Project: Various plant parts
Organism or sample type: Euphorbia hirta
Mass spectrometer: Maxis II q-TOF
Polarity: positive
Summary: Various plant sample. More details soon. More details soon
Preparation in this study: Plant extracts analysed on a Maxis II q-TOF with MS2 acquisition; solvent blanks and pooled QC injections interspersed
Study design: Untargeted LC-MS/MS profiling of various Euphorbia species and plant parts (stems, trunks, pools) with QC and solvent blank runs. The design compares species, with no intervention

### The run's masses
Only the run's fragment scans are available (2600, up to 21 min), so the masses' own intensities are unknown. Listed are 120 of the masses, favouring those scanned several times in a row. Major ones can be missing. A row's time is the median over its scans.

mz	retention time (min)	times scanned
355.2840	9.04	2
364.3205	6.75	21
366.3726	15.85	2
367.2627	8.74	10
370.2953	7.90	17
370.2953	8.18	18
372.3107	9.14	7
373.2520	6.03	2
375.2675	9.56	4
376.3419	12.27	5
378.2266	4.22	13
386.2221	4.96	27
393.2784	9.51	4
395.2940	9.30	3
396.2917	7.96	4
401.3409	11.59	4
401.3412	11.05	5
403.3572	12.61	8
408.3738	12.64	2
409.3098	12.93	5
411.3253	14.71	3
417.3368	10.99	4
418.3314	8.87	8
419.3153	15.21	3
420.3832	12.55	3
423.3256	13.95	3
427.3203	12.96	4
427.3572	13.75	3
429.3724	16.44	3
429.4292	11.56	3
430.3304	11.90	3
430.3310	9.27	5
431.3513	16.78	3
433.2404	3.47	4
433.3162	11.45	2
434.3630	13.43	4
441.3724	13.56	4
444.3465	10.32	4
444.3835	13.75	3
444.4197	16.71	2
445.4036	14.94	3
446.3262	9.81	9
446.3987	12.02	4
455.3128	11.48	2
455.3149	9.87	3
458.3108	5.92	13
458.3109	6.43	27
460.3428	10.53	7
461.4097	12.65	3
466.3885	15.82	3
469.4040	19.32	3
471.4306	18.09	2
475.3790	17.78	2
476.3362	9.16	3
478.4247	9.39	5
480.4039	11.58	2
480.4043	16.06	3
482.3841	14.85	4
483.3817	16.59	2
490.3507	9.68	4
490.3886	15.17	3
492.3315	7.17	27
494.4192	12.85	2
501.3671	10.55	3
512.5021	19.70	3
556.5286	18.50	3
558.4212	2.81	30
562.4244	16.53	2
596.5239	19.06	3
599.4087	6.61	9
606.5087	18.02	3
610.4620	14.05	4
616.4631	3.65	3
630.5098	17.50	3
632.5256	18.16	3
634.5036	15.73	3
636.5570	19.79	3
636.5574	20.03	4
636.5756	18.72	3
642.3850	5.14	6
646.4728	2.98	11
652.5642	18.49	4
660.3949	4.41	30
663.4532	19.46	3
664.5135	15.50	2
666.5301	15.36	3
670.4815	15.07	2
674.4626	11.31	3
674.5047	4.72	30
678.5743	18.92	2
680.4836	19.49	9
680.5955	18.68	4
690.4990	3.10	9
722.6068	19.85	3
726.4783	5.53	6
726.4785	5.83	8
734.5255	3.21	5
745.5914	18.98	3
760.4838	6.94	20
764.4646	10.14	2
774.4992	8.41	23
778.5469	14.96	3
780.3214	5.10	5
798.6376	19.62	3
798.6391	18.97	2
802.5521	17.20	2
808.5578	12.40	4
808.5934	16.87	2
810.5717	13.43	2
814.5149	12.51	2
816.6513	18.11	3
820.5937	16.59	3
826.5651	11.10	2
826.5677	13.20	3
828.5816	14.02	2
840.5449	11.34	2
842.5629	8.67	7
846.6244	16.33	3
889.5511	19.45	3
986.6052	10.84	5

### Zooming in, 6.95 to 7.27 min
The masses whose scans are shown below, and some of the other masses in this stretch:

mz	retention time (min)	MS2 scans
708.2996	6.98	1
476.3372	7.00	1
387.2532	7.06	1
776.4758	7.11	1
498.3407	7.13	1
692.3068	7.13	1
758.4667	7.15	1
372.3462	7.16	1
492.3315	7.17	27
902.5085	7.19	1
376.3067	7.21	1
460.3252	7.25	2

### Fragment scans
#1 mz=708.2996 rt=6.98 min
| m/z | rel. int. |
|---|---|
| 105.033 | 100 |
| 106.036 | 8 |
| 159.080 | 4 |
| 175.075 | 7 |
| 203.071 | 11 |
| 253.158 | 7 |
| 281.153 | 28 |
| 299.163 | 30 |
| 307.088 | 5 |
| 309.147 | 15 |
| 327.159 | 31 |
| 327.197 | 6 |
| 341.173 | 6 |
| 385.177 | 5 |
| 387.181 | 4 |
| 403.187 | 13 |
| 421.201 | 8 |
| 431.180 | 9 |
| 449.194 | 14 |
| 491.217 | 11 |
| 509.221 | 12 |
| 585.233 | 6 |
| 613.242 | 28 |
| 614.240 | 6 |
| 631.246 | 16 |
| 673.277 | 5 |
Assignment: C38H46NO12+; most likely C38H42O12 as [M+NH4]+. No structure assigned. (p = 0.94).
Annotated peaks: 105.033 C7H5O+; 159.080 C11H11O+; 175.075 C11H11O2+; 253.158 C18H21O+; 281.153 C19H21O2+; 299.163 C19H23O3+; 309.147 C20H21O3+; 327.159 C20H23O4+; 341.173 C21H25O4+; 421.201 C26H29O5+; 449.194 C27H29O6+; 585.233 C31H37O11+ (loss of C7H9NO); 613.242 C36H37O9+

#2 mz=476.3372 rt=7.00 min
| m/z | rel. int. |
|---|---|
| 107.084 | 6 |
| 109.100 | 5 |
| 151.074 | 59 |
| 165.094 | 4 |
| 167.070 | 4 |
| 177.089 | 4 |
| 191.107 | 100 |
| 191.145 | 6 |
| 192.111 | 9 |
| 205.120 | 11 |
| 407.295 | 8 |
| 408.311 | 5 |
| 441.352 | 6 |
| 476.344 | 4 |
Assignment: C28H46NO5+; most likely C28H42O5 as [M+NH4]+. No structure assigned. (p = 0.81).
Annotated peaks: 107.084 C8H11+; 151.074 C9H11O2+; 167.070 C9H11O3+; 191.107 C12H15O2+; 408.311 C24H42NO4+ (loss of C4H4O)

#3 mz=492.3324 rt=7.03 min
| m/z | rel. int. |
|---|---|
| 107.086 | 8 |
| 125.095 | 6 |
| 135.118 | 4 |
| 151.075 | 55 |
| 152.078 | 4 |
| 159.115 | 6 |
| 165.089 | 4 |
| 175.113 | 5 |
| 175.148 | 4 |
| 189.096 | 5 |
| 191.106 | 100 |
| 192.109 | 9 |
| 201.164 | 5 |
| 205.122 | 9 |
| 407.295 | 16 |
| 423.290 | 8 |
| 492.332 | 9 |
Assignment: C28H46NO6+; most likely C28H42O6 as [M+NH4]+. No structure assigned. (p = 0.90).
Annotated peaks: 107.086 C8H11+; 125.095 C8H13O+; 151.075 C9H11O2+; 175.148 C13H19+; 191.106 C12H15O2+; 201.164 C15H21+; 205.122 C13H17O2+; 492.332 precursor

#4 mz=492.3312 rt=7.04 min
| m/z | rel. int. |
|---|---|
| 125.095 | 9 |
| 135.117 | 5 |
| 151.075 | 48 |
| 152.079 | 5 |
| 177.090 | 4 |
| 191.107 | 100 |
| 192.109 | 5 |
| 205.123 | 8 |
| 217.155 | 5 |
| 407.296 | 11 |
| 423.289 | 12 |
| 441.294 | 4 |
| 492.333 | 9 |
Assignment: C28H46NO6+; most likely C28H42O6 as [M+NH4]+. No structure assigned. (p = 0.90).
Annotated peaks: 151.075 C9H11O2+; 177.090 C11H13O2+; 191.107 C12H15O2+; 205.123 C13H17O2+; 492.333 precursor

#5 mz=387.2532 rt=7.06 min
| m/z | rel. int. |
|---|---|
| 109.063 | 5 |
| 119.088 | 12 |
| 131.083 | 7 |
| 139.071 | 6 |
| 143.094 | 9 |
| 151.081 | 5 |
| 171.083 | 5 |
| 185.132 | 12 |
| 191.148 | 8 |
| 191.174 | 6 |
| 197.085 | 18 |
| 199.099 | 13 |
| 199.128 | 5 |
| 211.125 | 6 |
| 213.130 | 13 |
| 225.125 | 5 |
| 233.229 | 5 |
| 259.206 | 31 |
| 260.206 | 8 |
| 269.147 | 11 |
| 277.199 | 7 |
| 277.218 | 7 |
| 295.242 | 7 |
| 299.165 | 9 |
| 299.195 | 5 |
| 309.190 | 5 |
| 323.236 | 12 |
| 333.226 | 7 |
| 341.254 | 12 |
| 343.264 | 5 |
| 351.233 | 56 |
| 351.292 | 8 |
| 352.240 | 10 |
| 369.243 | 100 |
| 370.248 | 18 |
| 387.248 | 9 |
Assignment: Ion formula probably C24H35O4+.

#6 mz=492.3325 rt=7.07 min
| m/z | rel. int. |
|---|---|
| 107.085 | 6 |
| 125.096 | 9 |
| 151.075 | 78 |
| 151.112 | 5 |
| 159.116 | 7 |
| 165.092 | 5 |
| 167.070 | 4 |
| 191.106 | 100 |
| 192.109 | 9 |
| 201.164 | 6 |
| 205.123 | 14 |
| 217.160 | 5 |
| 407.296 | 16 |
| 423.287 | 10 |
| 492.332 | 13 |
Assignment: C28H46NO6+; most likely C28H42O6 as [M+NH4]+. No structure assigned. (p = 0.91).
Annotated peaks: 107.085 C8H11+; 125.096 C8H13O+; 151.075 C9H11O2+; 151.112 C10H15O+; 159.116 C12H15+; 167.070 C9H11O3+; 191.106 C12H15O2+; 201.164 C15H21+; 205.123 C13H17O2+; 492.332 precursor

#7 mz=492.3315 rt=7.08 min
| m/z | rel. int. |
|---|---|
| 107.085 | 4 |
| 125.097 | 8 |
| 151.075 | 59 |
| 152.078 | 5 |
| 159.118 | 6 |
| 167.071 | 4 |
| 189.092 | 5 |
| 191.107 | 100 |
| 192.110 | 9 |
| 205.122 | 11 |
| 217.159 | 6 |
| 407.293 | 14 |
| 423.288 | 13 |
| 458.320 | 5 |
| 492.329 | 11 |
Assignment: C28H46NO6+; most likely C28H42O6 as [M+NH4]+. No structure assigned. (p = 0.91).
Annotated peaks: 107.085 C8H11+; 151.075 C9H11O2+; 191.107 C12H15O2+; 205.122 C13H17O2+; 492.329 precursor

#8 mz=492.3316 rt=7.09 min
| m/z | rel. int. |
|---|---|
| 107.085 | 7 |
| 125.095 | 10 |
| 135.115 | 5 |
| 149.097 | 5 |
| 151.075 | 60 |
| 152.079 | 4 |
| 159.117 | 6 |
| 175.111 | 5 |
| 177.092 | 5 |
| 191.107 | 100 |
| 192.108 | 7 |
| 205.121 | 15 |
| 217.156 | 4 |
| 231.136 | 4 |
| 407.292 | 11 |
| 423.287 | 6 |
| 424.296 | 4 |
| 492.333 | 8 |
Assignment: C28H46NO6+; most likely C28H42O6 as [M+NH4]+. No structure assigned. (p = 0.91).
Annotated peaks: 107.085 C8H11+; 125.095 C8H13O+; 151.075 C9H11O2+; 159.117 C12H15+; 175.111 C12H15O+; 177.092 C11H13O2+; 191.107 C12H15O2+; 492.333 precursor

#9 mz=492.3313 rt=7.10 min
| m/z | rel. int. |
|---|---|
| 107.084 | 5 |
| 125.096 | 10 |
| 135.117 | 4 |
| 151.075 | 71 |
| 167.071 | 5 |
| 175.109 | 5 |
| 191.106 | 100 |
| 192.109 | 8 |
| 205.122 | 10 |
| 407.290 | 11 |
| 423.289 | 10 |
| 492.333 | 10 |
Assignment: C28H46NO6+; most likely C28H42O6 as [M+NH4]+. No structure assigned. (p = 0.91).
Annotated peaks: 125.096 C8H13O+; 151.075 C9H11O2+; 167.071 C9H11O3+; 191.106 C12H15O2+; 205.122 C13H17O2+; 492.333 precursor

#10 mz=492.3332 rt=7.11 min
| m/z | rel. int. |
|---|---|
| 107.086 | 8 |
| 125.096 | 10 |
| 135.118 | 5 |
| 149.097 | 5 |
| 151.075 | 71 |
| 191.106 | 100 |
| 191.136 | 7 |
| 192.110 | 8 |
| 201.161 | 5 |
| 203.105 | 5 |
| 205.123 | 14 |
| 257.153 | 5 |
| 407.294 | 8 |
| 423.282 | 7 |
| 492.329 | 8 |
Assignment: C28H46NO6+; most likely C28H42O6 as [M+NH4]+. No structure assigned. (p = 0.91).
Annotated peaks: 107.086 C8H11+; 125.096 C8H13O+; 151.075 C9H11O2+; 191.106 C12H15O2+; 205.123 C13H17O2+; 257.153 C17H21O2+; 492.329 precursor

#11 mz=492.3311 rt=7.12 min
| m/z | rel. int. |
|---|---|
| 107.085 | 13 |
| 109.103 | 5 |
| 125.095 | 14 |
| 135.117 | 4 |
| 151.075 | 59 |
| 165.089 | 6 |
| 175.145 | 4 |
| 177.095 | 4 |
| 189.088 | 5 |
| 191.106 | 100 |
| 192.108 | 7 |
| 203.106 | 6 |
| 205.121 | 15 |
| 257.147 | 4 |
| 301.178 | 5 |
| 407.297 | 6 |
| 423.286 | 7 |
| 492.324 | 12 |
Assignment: C28H46NO6+; most likely C28H42O6 as [M+NH4]+. No structure assigned. (p = 0.90).
Annotated peaks: 107.085 C8H11+; 125.095 C8H13O+; 151.075 C9H11O2+; 191.106 C12H15O2+; 203.106 C13H15O2+; 301.178 C19H25O3+ (loss of C9H21NO3)

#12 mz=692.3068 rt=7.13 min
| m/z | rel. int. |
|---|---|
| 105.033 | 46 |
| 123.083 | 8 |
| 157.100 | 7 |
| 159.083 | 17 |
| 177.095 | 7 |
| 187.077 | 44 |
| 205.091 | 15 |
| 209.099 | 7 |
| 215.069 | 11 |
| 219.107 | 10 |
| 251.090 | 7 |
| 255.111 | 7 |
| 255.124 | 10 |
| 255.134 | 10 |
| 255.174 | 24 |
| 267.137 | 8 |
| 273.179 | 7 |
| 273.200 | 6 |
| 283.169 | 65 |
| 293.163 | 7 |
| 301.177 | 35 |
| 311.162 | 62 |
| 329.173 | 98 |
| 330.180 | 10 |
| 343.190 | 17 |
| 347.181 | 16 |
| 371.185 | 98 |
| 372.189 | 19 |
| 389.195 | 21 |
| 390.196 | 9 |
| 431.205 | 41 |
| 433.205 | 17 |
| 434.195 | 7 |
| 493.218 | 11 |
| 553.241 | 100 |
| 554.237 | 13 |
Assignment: C38H46NO11+; most likely C38H42O11 as [M+NH4]+. No structure assigned. (p = 0.97).
Annotated peaks: 105.033 C7H5O+; 215.069 C13H11O3+; 251.090 C13H15O5+; 255.124 C16H17NO2+•; 255.174 C18H23O+; 267.137 C18H19O2+; 283.169 C19H23O2+; 329.173 C20H25O4+; 343.190 C21H27O4+; 371.185 C22H27O5+; 389.195 C22H29O6+; 431.205 C24H31O7+; 433.205 C20H33O10+; 434.195 C26H28NO5+; 553.241 C31H37O9+ (loss of C7H9NO2); 554.237 C30H36NO9+ (loss of C8H10O2)

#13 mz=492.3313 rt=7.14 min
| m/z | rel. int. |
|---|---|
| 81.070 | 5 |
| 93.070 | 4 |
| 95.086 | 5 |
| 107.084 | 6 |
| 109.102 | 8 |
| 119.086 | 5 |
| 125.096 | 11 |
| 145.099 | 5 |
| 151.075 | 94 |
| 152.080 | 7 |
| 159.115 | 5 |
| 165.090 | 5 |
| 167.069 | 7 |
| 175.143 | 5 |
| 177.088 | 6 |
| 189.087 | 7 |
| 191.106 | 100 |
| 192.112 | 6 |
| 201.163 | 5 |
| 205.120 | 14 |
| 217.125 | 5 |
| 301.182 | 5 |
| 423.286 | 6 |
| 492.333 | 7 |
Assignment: C28H46NO6+; most likely C28H42O6 as [M+NH4]+. No structure assigned. (p = 0.91).
Annotated peaks: 81.070 C6H9+; 93.070 C7H9+; 95.086 C7H11+; 107.084 C8H11+; 119.086 C9H11+; 125.096 C8H13O+; 151.075 C9H11O2+; 165.090 C10H13O2+; 167.069 C9H11O3+; 191.106 C12H15O2+; 201.163 C15H21+; 492.333 precursor

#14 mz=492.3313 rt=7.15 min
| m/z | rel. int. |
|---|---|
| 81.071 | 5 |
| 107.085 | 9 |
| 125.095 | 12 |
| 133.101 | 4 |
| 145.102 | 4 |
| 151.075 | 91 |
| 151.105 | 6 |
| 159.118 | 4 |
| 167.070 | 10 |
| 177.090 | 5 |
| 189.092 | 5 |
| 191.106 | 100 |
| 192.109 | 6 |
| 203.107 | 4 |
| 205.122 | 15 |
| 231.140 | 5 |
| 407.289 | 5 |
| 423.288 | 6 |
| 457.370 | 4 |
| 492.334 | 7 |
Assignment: C28H46NO6+; most likely C28H42O6 as [M+NH4]+. No structure assigned. (p = 0.91).
Annotated peaks: 81.071 C6H9+; 107.085 C8H11+; 125.095 C8H13O+; 145.102 C11H13+; 151.075 C9H11O2+; 167.070 C9H11O3+; 177.090 C11H13O2+; 191.106 C12H15O2+; 203.107 C13H15O2+; 205.122 C13H17O2+; 492.334 precursor

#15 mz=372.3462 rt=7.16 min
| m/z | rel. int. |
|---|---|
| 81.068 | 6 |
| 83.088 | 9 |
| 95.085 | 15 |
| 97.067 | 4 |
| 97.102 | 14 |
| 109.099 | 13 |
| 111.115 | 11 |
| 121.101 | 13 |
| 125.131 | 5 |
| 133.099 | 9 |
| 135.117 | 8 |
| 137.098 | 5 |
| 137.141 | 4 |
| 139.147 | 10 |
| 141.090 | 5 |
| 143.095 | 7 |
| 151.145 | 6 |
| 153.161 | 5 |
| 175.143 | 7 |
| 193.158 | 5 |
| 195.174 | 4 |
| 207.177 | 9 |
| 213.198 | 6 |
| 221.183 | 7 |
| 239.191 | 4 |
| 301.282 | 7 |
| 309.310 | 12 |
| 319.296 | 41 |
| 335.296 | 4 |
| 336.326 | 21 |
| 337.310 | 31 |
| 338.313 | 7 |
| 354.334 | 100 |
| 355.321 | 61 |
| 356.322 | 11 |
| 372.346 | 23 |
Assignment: C22H46NO3+; most likely C22H45NO3 as [M+H]+. No structure assigned.

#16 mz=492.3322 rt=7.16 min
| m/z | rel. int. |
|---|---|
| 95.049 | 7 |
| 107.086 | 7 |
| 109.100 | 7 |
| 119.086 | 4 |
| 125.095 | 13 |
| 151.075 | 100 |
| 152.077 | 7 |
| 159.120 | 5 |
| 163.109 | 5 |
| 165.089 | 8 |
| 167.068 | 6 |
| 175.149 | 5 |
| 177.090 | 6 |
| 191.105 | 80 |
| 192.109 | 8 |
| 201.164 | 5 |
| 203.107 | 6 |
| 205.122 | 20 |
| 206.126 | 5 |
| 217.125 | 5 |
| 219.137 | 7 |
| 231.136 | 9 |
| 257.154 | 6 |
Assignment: C28H46NO6+; most likely C28H42O6 as [M+NH4]+. No structure assigned. (p = 0.91).
Annotated peaks: 95.049 C6H7O+; 107.086 C8H11+; 109.100 C8H13+; 119.086 C9H11+; 151.075 C9H11O2+; 177.090 C11H13O2+; 201.164 C15H21+; 203.107 C13H15O2+; 205.122 C13H17O2+; 219.137 C14H19O2+; 257.154 C17H21O2+

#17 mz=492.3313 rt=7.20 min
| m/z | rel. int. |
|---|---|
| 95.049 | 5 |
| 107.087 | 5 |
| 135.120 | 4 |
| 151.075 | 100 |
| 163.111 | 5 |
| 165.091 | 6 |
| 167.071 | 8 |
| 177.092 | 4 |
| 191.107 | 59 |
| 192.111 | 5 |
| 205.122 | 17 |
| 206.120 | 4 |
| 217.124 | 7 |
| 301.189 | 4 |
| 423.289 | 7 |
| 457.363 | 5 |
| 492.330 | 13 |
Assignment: C28H46NO6+; most likely C28H42O6 as [M+NH4]+. No structure assigned. (p = 0.91).
Annotated peaks: 95.049 C6H7O+; 151.075 C9H11O2+; 163.111 C11H15O+; 165.091 C10H13O2+; 191.107 C12H15O2+; 205.122 C13H17O2+; 492.330 precursor

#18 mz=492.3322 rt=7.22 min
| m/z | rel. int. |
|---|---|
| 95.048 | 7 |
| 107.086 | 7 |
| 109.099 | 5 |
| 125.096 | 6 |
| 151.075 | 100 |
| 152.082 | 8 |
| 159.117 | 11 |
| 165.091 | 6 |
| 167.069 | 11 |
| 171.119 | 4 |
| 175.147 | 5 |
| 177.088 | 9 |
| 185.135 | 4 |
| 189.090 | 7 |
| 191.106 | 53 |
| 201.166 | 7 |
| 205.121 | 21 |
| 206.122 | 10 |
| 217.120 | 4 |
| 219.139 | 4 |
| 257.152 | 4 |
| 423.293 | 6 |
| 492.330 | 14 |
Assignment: C28H46NO6+; most likely C28H42O6 as [M+NH4]+. No structure assigned. (p = 0.90).
Annotated peaks: 95.048 C6H7O+; 125.096 C8H13O+; 151.075 C9H11O2+; 159.117 C12H15+; 165.091 C10H13O2+; 175.147 C13H19+; 189.090 C12H13O2+; 191.106 C12H15O2+; 205.121 C13H17O2+; 492.330 precursor

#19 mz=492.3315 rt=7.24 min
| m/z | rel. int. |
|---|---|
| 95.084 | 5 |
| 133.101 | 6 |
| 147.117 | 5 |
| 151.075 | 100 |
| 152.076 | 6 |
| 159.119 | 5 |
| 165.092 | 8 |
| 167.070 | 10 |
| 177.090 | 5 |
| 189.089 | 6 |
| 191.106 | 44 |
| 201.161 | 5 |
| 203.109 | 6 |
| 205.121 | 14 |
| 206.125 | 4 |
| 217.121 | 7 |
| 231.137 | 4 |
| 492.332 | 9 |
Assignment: C28H46NO6+; most likely C28H42O6 as [M+NH4]+. No structure assigned. (p = 0.91).
Annotated peaks: 147.117 C11H15+; 151.075 C9H11O2+; 167.070 C9H11O3+; 177.090 C11H13O2+; 191.106 C12H15O2+; 217.121 C14H17O2+; 231.137 C15H19O2+; 492.332 precursor

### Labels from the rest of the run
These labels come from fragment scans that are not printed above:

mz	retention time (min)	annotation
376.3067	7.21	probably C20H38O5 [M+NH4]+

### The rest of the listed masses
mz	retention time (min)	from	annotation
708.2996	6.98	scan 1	probably C38H42O12 [M+NH4]+
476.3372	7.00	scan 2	probably C28H42O5 [M+NH4]+
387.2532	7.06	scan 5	tentatively C24H35O4+
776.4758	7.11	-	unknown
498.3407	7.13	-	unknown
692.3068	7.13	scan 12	probably C38H42O11 [M+NH4]+
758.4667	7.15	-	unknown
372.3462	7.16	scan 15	probably C22H45NO3 [M+H]+
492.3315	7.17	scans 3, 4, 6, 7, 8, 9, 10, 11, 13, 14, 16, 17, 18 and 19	probably C28H42O6 [M+NH4]+
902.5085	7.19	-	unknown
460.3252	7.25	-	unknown